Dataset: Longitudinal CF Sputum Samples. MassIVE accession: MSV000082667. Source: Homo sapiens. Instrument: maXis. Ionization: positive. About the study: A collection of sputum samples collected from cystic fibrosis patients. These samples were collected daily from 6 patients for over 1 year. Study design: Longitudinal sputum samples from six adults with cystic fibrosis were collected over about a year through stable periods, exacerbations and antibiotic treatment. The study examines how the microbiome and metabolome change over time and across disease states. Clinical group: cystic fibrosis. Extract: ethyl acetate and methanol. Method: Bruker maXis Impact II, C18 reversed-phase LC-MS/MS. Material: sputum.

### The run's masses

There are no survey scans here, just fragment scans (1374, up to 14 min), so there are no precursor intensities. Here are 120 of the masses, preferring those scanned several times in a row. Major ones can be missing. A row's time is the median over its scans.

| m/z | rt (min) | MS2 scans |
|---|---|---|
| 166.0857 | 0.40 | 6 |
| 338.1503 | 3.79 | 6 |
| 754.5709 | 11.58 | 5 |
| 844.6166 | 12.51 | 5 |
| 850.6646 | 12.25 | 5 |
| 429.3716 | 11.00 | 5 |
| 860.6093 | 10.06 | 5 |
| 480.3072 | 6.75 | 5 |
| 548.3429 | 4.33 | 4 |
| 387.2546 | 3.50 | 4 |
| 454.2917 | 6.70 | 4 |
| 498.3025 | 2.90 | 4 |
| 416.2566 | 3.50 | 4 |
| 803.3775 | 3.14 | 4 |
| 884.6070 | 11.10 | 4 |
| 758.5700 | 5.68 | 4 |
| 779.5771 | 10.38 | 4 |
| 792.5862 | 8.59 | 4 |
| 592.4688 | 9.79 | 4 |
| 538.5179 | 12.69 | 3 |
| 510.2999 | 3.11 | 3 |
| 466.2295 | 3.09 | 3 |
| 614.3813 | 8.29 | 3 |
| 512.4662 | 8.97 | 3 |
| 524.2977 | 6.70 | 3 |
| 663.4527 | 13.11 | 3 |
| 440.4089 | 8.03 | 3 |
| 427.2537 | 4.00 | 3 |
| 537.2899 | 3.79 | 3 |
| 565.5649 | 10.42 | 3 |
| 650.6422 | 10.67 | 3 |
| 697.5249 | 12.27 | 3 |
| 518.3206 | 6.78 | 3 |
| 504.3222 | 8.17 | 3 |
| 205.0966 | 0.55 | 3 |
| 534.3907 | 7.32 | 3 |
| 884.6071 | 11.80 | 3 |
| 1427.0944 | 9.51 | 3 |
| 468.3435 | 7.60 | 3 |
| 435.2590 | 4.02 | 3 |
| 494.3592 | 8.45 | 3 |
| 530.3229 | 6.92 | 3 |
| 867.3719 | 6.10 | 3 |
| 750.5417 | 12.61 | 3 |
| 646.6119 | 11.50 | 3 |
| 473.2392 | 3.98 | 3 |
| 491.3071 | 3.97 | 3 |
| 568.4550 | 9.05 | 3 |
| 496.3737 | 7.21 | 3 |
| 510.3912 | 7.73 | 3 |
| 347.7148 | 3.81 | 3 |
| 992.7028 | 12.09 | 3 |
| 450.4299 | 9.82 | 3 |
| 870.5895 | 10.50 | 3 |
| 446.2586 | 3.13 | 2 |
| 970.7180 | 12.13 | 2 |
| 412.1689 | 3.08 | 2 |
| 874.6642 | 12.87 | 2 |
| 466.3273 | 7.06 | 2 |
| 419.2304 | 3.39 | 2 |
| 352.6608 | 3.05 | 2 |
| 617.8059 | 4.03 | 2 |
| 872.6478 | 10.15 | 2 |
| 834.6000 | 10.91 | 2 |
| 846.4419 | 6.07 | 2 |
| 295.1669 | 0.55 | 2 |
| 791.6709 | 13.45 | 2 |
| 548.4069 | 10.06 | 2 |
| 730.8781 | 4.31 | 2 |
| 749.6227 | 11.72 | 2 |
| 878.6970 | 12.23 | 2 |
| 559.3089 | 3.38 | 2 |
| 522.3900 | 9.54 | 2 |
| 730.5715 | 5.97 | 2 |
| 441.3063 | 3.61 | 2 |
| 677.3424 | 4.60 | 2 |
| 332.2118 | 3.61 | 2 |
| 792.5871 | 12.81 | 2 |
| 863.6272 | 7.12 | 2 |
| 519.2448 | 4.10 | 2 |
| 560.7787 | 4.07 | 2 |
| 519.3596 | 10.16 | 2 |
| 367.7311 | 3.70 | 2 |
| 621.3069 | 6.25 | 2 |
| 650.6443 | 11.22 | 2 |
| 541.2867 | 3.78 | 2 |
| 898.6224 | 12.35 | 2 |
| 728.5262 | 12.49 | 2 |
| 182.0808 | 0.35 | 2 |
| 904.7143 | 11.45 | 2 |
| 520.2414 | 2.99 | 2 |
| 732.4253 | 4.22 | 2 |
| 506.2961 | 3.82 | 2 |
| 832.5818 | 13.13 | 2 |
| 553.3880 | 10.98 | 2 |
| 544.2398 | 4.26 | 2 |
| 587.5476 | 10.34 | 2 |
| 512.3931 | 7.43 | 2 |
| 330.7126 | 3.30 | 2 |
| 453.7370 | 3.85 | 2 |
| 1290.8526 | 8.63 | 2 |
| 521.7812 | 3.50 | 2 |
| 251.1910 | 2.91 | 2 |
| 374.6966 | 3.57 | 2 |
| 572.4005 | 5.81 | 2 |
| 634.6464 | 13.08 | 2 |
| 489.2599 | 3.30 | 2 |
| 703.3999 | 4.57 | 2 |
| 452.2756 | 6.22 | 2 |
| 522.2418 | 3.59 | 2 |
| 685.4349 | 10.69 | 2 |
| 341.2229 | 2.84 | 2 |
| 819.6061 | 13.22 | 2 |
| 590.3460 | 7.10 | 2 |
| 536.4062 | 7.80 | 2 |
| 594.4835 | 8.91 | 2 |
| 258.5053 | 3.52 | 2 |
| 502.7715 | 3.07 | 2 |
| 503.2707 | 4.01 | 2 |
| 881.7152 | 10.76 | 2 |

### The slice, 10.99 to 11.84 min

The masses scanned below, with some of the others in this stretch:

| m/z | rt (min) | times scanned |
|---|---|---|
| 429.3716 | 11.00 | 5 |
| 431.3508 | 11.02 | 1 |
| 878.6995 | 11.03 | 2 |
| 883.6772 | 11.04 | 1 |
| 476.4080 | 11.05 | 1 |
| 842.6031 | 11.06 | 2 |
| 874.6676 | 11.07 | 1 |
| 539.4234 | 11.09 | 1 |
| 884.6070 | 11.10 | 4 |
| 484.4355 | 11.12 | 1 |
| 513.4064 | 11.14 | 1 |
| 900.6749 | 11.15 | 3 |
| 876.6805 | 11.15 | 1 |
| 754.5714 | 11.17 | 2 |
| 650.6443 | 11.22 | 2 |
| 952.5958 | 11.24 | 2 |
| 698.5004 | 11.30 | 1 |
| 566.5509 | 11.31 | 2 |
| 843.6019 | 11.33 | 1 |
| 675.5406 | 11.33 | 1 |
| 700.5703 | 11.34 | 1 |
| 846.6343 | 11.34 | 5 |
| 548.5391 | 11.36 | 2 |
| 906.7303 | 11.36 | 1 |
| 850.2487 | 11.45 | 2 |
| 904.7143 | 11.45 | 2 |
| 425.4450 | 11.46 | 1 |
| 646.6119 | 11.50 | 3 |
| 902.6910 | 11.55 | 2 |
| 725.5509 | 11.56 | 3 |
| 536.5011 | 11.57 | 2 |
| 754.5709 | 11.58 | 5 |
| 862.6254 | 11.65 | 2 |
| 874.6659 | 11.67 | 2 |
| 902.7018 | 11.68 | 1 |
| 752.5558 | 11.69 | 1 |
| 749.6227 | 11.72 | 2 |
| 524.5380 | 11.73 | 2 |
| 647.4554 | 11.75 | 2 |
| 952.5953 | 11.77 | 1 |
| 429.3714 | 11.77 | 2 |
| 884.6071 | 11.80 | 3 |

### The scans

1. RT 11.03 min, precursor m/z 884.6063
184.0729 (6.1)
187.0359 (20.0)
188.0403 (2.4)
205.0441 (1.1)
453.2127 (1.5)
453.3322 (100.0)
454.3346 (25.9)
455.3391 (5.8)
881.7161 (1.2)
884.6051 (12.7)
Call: Tentatively the lipid Hex2Cer 34:1;O2 (C46H87NO13, [M+Na]+). This ion alone may not settle the call. Confidence 0.57.

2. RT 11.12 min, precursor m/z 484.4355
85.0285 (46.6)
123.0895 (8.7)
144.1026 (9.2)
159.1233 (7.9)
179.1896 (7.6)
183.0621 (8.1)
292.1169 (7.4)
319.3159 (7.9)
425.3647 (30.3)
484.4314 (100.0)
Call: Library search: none. No formula scored well. Low-mass fragments fit 159.1233 C6H15N4O+, 85.0285 C4H5O2+.

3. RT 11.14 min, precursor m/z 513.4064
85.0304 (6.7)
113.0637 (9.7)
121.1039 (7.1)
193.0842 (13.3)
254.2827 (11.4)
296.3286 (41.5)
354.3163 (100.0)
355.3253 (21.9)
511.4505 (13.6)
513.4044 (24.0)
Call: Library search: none. No formula scored well.

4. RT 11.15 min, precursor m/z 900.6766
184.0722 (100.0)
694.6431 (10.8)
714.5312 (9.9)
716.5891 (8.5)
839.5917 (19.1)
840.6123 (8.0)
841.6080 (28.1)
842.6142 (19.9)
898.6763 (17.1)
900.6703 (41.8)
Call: Best ion formula, uncertain: C52H96NNaO7P+. This ion alone may not settle the call. Confidence 0.73.
Peak formulas, by exact mass: 900.6703 C52H96NNaO7P+ precursor | 842.6142 C49H88NaO7P+• | 841.6080 C49H87NaO7P+ (C3H9N lost) | 716.5891 C39H84NNaO6P+ | 694.6431 C45H85NNaO2+

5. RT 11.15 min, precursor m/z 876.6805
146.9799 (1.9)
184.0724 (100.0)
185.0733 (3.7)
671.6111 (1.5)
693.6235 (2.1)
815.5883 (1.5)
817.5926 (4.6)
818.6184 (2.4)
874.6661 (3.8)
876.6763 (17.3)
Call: ether phosphatidylcholine; PC O-44:6; C52H94NO7P; [M+H]+.

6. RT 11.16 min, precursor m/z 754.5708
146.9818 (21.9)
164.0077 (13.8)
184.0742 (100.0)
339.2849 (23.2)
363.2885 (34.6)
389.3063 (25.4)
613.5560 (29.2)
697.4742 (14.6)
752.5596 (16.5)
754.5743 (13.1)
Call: Best ion formula, uncertain: C43H81NO7P+. Confidence 0.75. Likely class: Glycerophospholipids.
Peak formulas, by exact mass: 754.5743 C43H81NO7P+ precursor | 613.5560 C41H73O3+ | 389.3063 C28H39N+• | 363.2885 C23H39O3+

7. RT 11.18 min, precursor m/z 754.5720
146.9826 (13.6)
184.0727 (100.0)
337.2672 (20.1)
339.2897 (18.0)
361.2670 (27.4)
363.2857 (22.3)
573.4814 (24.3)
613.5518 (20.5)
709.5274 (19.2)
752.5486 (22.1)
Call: Best ion formula, uncertain: C43H81NO7P+. A better scan would help confirm this.

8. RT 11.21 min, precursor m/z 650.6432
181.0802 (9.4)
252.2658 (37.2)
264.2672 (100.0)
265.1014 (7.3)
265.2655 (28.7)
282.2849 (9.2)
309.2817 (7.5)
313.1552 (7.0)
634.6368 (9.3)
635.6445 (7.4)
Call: Likely formula C42H83NO3 ([M+H]+, ion C42H84NO3+). Confidence 0.81. Likely class: Sphingolipids.
Peak formulas, by exact mass: 264.2672 C18H34N+

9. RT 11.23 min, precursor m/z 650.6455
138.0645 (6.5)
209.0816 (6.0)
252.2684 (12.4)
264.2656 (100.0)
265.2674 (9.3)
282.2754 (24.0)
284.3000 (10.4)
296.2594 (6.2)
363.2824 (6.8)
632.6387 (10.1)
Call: Best ion formula, uncertain: C42H84NO3+. A better scan would help confirm this. Much of the strong signal is not assigned to this ion.

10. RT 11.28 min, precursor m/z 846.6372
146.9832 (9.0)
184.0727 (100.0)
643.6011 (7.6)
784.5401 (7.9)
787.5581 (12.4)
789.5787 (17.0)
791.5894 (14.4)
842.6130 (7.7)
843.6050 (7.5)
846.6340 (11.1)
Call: Tentatively the lipid PC O-42:7 (C50H88NO7P, [M+H]+). A better scan would help confirm this. Confidence 0.68.
Peak formulas, by exact mass: 846.6340 C50H89NO7P+ precursor | 789.5787 C47H82O7P+ (C3H7N lost) | 643.6011 C43H79O3+ | 146.9832 C4H4O4P+

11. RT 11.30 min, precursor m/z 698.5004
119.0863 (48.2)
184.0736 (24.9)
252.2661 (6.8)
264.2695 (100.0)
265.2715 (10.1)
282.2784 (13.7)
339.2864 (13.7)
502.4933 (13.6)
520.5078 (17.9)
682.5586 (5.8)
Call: Best ion formula, uncertain: C42H68NO7+. A better scan would help confirm this.

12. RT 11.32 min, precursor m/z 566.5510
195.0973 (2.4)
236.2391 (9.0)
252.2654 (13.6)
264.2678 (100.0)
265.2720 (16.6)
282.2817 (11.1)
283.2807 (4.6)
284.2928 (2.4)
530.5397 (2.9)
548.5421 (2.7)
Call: Tentatively the lipid Cer 36:1;O2 (C36H71NO3, [M+H]+). A better scan would help confirm this. Confidence 0.54.
Peak formulas, by exact mass: 264.2678 C18H34N+

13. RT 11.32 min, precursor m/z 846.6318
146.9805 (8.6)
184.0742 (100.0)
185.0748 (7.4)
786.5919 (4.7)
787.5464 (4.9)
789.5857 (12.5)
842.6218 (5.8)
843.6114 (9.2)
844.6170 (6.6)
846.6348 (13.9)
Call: Tentatively the lipid PC O-42:7 (C50H88NO7P, [M+H]+). A better scan would help confirm this. Confidence 0.69.

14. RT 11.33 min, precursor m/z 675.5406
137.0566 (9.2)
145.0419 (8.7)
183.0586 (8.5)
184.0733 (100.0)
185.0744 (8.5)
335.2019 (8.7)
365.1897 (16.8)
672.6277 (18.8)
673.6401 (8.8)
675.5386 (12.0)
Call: Lipid: SM 32:1;O2 (C37H75N2O6P, [M+H]+).

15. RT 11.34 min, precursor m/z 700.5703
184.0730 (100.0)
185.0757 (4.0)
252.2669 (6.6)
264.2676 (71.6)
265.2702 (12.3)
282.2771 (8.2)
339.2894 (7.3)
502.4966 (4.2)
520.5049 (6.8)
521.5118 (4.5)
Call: HexCer 18:1;O2/16:0, C40H77NO8, [M+H]+; hexosylceramide by its class-specific fragments. Double-bond positions are not determined.
Peak formulas, by exact mass: 502.4966 C34H64NO+ | 339.2894 C21H39O3+ | 264.2676 C18H34N+ | 252.2669 C17H34N+

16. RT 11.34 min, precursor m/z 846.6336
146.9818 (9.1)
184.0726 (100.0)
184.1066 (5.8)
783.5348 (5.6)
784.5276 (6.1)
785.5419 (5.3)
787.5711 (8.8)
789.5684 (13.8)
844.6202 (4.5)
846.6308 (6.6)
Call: Tentatively the lipid PC O-42:7 (C50H88NO7P, [M+H]+). A better scan would help confirm this. Confidence 0.69.

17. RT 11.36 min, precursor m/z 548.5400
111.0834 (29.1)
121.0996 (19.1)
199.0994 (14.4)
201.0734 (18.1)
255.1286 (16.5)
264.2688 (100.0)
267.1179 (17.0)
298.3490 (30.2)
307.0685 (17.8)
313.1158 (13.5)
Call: [M+H-H2O]+ of Cer 18:1;O2/18:0, C36H71NO3 (rule-based lipid annotation).
Peak formulas, by exact mass: 264.2688 C18H34N+

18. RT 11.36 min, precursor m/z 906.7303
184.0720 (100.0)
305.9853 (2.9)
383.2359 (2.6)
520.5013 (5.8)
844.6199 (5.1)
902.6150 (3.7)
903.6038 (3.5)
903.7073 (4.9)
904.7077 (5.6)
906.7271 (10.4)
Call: Likely formula C54H100NO7P ([M+H]+, ion C54H101NO7P+). Confidence 0.88. Likely class: Glycerophospholipids.

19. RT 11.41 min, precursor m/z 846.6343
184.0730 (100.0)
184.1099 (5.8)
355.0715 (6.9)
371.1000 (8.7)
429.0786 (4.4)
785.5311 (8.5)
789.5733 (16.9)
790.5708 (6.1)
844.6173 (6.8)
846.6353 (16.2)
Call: Likely formula C50H88NO7P ([M+H]+, ion C50H89NO7P+). Confidence 0.75. Likely class: Glycerophospholipids.
Peak formulas, by exact mass: 846.6353 C50H89NO7P+ precursor | 790.5708 C46H81NO7P+ (C4H8 lost) | 184.1099 C6H19NO3P+

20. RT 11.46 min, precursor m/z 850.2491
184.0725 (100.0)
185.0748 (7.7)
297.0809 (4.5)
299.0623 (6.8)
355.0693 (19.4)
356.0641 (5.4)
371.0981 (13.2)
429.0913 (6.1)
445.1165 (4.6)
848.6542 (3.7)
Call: Reads as siloxane background ion. A better scan would help confirm this. Confidence 0.93.

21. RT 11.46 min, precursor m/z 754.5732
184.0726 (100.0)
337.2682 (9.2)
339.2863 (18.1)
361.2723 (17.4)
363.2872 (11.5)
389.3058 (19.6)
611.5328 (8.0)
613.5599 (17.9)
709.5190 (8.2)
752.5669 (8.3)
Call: Best ion formula, uncertain: C43H81NO7P+. Confidence 0.75. Likely class: Glycerophospholipids.
Peak formulas, by exact mass: 363.2872 C23H39O3+ | 361.2723 C23H37O3+

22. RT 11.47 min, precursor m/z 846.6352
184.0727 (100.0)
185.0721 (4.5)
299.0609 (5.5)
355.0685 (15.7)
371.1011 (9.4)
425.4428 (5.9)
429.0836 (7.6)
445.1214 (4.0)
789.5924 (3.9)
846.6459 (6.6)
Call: Likely formula C50H88NO7P ([M+H]+, ion C50H89NO7P+). Confidence 0.75. Likely class: Glycerophospholipids.

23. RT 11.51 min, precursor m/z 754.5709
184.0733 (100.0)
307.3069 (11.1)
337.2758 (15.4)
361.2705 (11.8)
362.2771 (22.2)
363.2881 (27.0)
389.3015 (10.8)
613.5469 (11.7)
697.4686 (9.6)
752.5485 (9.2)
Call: Best ion formula, uncertain: C43H81NO7P+. A better scan would help confirm this. Confidence 0.73.
Peak formulas, by exact mass: 363.2881 C23H39O3+ | 337.2758 C24H35N+•

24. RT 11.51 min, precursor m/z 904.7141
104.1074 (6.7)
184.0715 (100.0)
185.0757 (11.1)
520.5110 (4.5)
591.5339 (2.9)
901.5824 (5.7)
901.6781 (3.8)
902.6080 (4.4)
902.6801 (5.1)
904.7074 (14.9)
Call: Best ion formula, uncertain: C54H99NO7P+. A better scan would help confirm this. Confidence 0.72.
Peak formulas, by exact mass: 904.7074 C54H99NO7P+ precursor | 104.1074 C5H14NO+

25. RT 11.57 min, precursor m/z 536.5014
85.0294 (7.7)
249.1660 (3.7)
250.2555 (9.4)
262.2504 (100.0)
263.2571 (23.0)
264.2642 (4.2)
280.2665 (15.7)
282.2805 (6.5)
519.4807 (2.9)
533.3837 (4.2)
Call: Composition C34H66NO3+; not identified further. A better scan would help confirm this.

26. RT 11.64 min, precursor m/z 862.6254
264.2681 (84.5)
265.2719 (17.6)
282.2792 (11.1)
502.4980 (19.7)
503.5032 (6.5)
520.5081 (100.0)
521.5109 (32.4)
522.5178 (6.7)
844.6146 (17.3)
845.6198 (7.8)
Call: Hex2Cer 18:1;O2/16:0, C46H87NO13, [M+H]+ (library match). Compound class: dihexosylceramide.
Peak formulas, by exact mass: 844.6146 C46H86NO12+ (H2O lost) | 520.5081 C34H66NO2+ | 502.4980 C34H64NO+ | 282.2792 C18H36NO+ | 264.2681 C18H34N+

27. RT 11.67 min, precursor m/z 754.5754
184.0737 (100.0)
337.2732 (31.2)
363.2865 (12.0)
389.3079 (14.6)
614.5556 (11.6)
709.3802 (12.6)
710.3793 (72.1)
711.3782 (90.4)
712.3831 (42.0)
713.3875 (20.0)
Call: Best ion formula, uncertain: C43H81NO7P+. A better scan would help confirm this. Much of the strong signal is not assigned to this ion.

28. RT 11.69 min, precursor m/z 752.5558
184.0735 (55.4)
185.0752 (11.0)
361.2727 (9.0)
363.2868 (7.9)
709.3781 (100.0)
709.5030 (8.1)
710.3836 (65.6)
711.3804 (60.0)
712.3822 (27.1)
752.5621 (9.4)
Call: Best ion formula, uncertain: C43H79NO7P+. Much of the strong signal is not assigned to this ion.

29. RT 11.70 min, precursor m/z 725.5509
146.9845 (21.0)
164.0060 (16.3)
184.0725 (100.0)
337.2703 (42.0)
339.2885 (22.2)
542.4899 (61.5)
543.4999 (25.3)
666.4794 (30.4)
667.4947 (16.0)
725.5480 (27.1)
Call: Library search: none. No formula scored well. Losses from the precursor: C3H9N to 666.4794.

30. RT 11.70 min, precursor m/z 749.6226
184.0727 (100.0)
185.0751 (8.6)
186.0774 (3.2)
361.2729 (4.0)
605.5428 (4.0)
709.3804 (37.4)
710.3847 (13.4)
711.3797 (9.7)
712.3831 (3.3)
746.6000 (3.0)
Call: Tentatively the lipid PC O-34:0 (C42H86NO7P, [M+H]+). The selected precursor is its M+1 isotope peak. Confidence 0.64.

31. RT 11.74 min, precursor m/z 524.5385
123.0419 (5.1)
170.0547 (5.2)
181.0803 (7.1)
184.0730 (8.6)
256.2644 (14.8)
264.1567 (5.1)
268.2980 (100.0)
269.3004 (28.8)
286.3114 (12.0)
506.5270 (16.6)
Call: Composition C34H70NO2+; not identified further. A better scan would help confirm this.

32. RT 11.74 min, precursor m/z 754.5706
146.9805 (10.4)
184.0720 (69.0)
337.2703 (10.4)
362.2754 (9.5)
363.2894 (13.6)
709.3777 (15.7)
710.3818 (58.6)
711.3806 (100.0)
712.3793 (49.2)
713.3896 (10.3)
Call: Best ion formula, uncertain: C43H81NO7P+. A better scan would help confirm this. Much of the strong signal is not assigned to this ion.

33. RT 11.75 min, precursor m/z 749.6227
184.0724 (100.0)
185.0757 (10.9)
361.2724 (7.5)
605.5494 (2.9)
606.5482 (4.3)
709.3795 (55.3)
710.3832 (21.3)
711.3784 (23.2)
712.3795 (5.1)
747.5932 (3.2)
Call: Best ion formula, uncertain: C42H87NO7P+. The selected precursor is its M+1 isotope peak.

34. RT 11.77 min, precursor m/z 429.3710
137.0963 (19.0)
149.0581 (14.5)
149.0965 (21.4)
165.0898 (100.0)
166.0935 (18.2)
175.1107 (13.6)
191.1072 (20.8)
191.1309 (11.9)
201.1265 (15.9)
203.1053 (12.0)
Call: Composition C29H49O2+; not identified further. Confidence 0.97.
Peak formulas, by exact mass: 203.1053 C13H15O2+ | 201.1265 C14H17O+ | 175.1107 C12H15O+ | 165.0898 C10H13O2+ | 149.0965 C10H13O+ | 137.0963 C9H13O+

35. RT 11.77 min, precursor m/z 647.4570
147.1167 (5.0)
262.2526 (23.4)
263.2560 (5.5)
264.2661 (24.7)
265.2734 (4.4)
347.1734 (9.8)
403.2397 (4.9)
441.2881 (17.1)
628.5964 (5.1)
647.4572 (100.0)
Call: Composition C42H64O3P+; not identified further. A better scan would help confirm this.

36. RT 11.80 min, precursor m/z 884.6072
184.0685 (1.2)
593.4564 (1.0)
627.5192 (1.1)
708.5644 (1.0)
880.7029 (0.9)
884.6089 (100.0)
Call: Best ion formula, uncertain: C46H87NNaO13+. This ion alone may not settle the call.

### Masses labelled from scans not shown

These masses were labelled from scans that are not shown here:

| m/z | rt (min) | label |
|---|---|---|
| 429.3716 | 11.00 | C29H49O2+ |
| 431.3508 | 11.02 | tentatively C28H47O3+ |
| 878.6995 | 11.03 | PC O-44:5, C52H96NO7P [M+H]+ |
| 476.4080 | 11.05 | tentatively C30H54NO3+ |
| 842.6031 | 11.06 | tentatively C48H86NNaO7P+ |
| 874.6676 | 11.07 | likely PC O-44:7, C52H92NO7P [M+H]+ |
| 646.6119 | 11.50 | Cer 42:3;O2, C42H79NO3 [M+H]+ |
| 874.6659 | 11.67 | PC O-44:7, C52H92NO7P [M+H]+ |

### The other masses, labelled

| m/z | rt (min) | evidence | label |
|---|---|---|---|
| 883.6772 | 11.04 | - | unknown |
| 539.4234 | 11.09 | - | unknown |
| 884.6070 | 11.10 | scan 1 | tentatively Hex2Cer 34:1;O2, C46H87NO13 [M+Na]+ |
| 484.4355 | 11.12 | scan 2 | unknown |
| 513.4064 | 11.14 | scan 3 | unknown |
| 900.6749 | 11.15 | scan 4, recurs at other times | tentatively C52H96NNaO7P+ (perhaps background, or a peak's tail) |
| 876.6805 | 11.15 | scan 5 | PC O-44:6, C52H94NO7P [M+H]+ |
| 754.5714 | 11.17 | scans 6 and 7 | tentatively C43H81NO7P+ |
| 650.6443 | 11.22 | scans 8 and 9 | probably C42H83NO3 [M+H]+ |
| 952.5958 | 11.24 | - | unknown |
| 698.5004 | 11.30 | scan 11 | tentatively C42H68NO7+ |
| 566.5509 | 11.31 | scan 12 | tentatively Cer 36:1;O2, C36H71NO3 [M+H]+ |
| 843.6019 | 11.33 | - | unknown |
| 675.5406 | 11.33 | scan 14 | SM 32:1;O2, C37H75N2O6P [M+H]+ |
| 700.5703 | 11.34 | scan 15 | HexCer 18:1;O2/16:0, C40H77NO8 [M+H]+ |
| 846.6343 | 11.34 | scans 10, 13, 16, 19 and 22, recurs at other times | tentatively PC O-42:7, C50H88NO7P [M+H]+ (perhaps background, or a peak's tail) |
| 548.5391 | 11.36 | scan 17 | Cer 18:1;O2/18:0, C36H71NO3 [M+H-H2O]+ |
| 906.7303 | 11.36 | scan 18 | probably C54H100NO7P [M+H]+ |
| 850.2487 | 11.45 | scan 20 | probably a siloxane background ion |
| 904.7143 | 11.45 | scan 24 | tentatively C54H99NO7P+ |
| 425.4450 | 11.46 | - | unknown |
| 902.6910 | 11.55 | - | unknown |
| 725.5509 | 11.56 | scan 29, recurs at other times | unknown (perhaps background, or a peak's tail) |
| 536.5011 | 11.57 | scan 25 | probably C34H66NO3+ |
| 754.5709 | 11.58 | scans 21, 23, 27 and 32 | tentatively C43H81NO7P+ |
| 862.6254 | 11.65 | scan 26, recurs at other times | putatively Hex2Cer 18:1;O2/16:0, C46H87NO13 [M+H]+ (perhaps background, or a peak's tail) |
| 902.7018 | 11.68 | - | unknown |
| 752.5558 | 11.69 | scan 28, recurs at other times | tentatively C43H79NO7P+ (the spectrum may be mixed) (perhaps background, or a peak's tail) |
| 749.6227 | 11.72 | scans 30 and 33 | perhaps an isotope peak of C42H87NO7P+ |
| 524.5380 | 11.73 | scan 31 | probably C34H70NO2+ |
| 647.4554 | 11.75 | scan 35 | probably C42H64O3P+ |
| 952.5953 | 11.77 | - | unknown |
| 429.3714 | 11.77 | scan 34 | C29H49O2+ |
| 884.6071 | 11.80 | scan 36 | tentatively C46H87NNaO13+ |